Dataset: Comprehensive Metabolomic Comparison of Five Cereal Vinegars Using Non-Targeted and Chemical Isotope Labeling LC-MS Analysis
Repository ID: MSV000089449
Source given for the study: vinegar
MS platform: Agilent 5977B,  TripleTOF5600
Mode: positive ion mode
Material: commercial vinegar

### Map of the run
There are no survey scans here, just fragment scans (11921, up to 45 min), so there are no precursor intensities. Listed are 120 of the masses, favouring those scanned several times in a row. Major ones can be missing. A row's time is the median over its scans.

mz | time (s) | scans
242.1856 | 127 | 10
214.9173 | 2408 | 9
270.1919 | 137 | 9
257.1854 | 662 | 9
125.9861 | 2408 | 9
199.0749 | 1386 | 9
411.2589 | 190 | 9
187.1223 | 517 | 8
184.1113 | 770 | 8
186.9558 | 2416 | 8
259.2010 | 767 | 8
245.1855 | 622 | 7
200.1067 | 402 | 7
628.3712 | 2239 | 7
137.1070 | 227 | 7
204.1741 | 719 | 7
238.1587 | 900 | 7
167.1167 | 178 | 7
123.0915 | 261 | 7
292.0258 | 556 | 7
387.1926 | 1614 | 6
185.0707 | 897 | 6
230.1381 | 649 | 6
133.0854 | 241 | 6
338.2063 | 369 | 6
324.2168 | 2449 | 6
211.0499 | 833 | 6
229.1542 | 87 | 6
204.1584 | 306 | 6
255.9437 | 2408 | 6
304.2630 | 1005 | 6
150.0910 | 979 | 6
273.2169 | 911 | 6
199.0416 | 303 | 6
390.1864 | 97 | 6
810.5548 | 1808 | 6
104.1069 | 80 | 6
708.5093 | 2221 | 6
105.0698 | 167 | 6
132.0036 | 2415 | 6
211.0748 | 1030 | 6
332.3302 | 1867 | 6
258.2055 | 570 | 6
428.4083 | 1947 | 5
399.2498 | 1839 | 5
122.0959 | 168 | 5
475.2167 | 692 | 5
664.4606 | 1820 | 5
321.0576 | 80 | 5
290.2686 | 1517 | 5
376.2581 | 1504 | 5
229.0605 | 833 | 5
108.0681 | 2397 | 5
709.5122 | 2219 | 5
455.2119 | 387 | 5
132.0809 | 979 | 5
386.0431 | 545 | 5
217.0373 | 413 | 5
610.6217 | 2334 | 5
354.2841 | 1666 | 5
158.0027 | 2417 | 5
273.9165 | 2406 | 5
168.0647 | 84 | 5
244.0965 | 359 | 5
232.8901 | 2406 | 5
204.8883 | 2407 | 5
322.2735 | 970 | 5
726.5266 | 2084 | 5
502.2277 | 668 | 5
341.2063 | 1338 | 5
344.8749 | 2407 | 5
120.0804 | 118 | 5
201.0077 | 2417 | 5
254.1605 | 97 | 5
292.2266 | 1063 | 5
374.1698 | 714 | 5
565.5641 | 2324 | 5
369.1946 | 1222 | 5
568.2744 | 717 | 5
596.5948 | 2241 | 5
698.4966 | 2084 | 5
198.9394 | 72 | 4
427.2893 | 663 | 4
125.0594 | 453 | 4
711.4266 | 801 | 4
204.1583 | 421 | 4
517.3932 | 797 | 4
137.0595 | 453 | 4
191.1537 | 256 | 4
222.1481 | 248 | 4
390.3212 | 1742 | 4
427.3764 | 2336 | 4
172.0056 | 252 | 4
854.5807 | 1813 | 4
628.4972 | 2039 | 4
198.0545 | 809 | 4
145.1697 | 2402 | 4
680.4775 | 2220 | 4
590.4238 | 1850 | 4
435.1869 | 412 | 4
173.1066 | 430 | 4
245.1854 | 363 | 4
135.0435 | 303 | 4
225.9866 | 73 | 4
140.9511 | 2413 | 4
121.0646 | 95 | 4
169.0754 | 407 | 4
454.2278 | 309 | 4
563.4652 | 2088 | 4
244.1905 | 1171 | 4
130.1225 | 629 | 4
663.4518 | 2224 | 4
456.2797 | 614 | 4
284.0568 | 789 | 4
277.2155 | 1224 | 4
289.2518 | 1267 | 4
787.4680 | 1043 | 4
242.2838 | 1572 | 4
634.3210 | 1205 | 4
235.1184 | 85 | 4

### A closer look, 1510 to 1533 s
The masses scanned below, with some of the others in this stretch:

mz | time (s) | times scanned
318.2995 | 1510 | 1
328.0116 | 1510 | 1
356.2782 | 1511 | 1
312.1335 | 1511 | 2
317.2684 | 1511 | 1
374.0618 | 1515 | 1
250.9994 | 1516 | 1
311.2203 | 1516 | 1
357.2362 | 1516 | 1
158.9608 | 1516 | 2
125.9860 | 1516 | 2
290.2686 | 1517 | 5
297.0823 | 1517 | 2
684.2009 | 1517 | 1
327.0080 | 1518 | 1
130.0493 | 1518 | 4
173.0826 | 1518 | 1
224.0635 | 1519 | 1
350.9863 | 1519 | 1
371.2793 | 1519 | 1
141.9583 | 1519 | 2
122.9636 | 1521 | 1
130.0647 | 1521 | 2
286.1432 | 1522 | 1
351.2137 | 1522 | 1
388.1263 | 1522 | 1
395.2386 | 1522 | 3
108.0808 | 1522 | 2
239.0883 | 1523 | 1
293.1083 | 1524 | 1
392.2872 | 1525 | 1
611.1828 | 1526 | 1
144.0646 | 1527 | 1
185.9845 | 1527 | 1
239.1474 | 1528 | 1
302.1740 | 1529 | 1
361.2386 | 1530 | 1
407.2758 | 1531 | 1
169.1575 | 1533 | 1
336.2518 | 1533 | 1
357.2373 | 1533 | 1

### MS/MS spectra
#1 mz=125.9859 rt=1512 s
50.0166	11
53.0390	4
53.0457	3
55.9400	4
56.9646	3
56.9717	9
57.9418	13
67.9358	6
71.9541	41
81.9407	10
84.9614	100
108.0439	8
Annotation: Reads as inorganic or metal-containing ion.

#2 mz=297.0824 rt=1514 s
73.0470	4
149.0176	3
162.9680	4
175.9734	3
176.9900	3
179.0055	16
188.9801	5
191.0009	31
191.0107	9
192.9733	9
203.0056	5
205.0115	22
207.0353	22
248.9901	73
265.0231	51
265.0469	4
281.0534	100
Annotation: Reads as siloxane background ion.

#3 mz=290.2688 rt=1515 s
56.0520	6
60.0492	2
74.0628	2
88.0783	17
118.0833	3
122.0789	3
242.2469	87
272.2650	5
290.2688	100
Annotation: Ion C16H36NO3+, likely [M+H]+ of C16H35NO3; structure open. Class: Organonitrogen compounds. A better scan would help confirm this.
Fragment ions:
- m/z 290.2688 precursor
- m/z 242.2469 C15H32NO+ (loss of CH4O2)
Ranked candidates for C16H35NO3 [M+H]+:
- 0.42 N,N-bis(2-hydroxyethyl)dodecan-1-amine oxide, CCCCCCCCCCCC[N+]([O-])(CCO)CCO
- 0.58 not listed

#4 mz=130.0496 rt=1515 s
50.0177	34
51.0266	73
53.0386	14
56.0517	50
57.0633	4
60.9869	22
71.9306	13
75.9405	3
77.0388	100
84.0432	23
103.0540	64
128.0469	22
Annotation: Composition C5H8NO3+; not identified further. Some main peaks are unassigned, so the spectrum may be mixed.

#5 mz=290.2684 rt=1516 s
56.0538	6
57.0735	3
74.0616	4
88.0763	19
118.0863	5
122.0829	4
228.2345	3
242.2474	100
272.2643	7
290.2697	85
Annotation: Ion C16H36NO3+, likely [M+H]+ of C16H35NO3; structure open. Class: Organonitrogen compounds.
Fragment ions:
- m/z 290.2697 precursor
- m/z 242.2474 C15H32NO+ (loss of CH4O2)
- m/z 118.0863 C5H12NO2+
- m/z 88.0763 C4H10NO+
Ranked candidates for C16H35NO3 [M+H]+:
- 0.49 N,N-bis(2-hydroxyethyl)dodecan-1-amine oxide, CCCCCCCCCCCC[N+]([O-])(CCO)CCO
- 0.51 not listed

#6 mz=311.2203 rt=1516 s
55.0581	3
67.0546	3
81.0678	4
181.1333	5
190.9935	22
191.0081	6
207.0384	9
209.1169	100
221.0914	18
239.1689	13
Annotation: Ion formula probably C18H31O4+.
Fragment ions:
- m/z 209.1169 C12H17O3+
Ranked candidates for C18H34O6 [M+H-2H2O]+:
- 0.13 Sorbitan monolaurate, CCCCCCCCCCCC(=O)OCC(O)C1OCC(O)C1O
- 0.87 not listed

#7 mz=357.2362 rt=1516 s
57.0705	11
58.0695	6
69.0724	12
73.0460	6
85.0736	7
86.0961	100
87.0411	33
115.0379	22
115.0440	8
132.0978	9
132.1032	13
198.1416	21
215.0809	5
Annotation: Low-mass fragments fit 86.0961 C5H12N+, 57.0705 C4H9+. Commonly read as 86.0961 (leucine or isoleucine immonium), though other structures fit. Formula: undetermined. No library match.

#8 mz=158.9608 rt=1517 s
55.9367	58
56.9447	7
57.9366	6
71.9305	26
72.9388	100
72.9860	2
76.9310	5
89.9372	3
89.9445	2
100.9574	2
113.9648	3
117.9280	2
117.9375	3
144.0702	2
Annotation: Reads as inorganic or metal-containing ion.

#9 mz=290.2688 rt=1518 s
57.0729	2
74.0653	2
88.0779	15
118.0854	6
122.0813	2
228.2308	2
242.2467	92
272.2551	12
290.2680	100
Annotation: Ion C16H36NO3+, likely [M+H]+ of C16H35NO3; structure open. Class: Organonitrogen compounds.
Fragment ions:
- m/z 290.2680 precursor
- m/z 242.2467 C15H32NO+ (loss of CH4O2)
- m/z 118.0854 C5H12NO2+
Ranked candidates for C16H35NO3 [M+H]+:
- 0.46 N,N-bis(2-hydroxyethyl)dodecan-1-amine oxide, CCCCCCCCCCCC[N+]([O-])(CCO)CCO
- 0.54 not listed

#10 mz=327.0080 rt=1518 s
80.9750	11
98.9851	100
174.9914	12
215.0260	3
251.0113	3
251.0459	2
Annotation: Ion formula probably C9H19Cl3O4P+.

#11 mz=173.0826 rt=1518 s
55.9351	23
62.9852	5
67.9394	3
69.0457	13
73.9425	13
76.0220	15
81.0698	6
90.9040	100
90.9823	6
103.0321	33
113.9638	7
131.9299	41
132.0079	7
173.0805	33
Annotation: Low-mass fragments fit 81.0698 C6H9+, 69.0457 C3H5N2+. Formula: undetermined. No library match.

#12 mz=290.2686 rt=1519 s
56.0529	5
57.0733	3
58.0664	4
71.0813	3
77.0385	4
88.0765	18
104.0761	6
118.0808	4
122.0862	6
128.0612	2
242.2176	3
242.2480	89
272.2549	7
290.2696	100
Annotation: Ion C16H36NO3+, likely [M+H]+ of C16H35NO3; structure open. Class: Organonitrogen compounds. A better scan would help confirm this.
Fragment ions:
- m/z 290.2696 precursor
- m/z 242.2480 C15H32NO+ (loss of CH4O2)
- m/z 88.0765 C4H10NO+
- m/z 77.0385 C6H5+
Ranked candidates for C16H35NO3 [M+H]+:
- 0.44 N,N-bis(2-hydroxyethyl)dodecan-1-amine oxide, CCCCCCCCCCCC[N+]([O-])(CCO)CCO
- 0.56 not listed

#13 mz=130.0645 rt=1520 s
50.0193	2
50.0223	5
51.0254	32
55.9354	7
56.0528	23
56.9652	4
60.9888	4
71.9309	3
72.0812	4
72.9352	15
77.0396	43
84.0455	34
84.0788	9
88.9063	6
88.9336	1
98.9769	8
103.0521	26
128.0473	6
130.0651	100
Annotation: Ion formula probably C9H8N+. This spectrum alone may not be enough to confirm it.

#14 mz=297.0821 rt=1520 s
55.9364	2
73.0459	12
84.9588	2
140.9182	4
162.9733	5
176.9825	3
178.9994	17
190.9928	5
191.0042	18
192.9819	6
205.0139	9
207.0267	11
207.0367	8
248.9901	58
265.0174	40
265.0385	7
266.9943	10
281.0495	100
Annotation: Reads as siloxane background ion.

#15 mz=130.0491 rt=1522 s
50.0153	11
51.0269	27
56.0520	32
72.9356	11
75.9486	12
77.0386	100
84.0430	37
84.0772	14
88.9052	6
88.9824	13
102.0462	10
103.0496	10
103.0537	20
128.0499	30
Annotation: Composition C5H8NO3+; not identified further. Some main peaks are unassigned, so the spectrum may be mixed.

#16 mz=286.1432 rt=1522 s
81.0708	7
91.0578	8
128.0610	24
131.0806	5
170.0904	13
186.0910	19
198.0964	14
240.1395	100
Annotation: Ion C17H20NO3+, likely [M+H]+ of C17H19NO3; structure open.
Fragment ions:
- m/z 240.1395 C16H18NO+ (loss of CH2O2)
- m/z 186.0910 C12H12NO+
- m/z 128.0610 C10H8+•
- m/z 81.0708 C6H9+

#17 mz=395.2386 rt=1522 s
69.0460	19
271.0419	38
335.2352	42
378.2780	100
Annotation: Ion formula probably C20H36NaO6+. This ion alone may not settle the call.

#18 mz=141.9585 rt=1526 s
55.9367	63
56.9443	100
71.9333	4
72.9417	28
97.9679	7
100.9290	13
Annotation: Reads as inorganic or metal-containing ion.

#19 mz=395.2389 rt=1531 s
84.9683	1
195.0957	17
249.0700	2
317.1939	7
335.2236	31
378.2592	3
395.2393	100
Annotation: Ion formula probably C20H36NaO6+.
Fragment ions:
- m/z 395.2393 precursor
- m/z 335.2236 C20H31O4+
- m/z 317.1939 C14H30NaO6+ (loss of C6H6)

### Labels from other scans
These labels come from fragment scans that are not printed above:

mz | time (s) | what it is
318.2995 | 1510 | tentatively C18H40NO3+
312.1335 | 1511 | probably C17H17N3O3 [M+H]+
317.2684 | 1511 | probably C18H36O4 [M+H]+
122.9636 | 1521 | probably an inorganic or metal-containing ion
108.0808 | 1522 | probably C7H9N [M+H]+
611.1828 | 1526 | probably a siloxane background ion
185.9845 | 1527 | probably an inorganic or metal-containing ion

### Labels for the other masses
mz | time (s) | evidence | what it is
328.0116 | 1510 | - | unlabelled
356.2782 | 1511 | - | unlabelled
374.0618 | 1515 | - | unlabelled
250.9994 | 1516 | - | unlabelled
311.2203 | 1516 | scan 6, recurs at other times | tentatively C18H31O4+ (perhaps background, or a peak's tail)
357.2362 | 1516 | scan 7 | unlabelled
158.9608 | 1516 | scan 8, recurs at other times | probably an inorganic or metal-containing ion (perhaps background, or a peak's tail)
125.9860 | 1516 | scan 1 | probably an inorganic or metal-containing ion
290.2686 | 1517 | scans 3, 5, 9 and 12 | probably C16H35NO3 [M+H]+
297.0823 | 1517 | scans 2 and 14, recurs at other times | probably a siloxane background ion (perhaps background, or a peak's tail)
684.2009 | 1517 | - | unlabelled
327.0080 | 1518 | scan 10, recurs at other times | tentatively C9H19Cl3O4P+ (perhaps background, or a peak's tail)
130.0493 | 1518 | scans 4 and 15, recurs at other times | probably C5H8NO3+ (the spectrum may be mixed) (perhaps background, or a peak's tail)
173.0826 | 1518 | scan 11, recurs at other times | unlabelled (perhaps background, or a peak's tail)
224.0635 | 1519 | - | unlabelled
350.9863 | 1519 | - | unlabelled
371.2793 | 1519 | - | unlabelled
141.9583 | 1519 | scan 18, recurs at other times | probably an inorganic or metal-containing ion (perhaps background, or a peak's tail)
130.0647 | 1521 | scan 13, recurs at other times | tentatively C9H8N+ (perhaps background, or a peak's tail)
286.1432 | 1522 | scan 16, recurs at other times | probably C17H19NO3 [M+H]+ (perhaps background, or a peak's tail)
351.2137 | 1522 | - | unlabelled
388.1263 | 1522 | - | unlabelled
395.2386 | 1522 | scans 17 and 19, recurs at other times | tentatively C20H36NaO6+ (perhaps background, or a peak's tail)
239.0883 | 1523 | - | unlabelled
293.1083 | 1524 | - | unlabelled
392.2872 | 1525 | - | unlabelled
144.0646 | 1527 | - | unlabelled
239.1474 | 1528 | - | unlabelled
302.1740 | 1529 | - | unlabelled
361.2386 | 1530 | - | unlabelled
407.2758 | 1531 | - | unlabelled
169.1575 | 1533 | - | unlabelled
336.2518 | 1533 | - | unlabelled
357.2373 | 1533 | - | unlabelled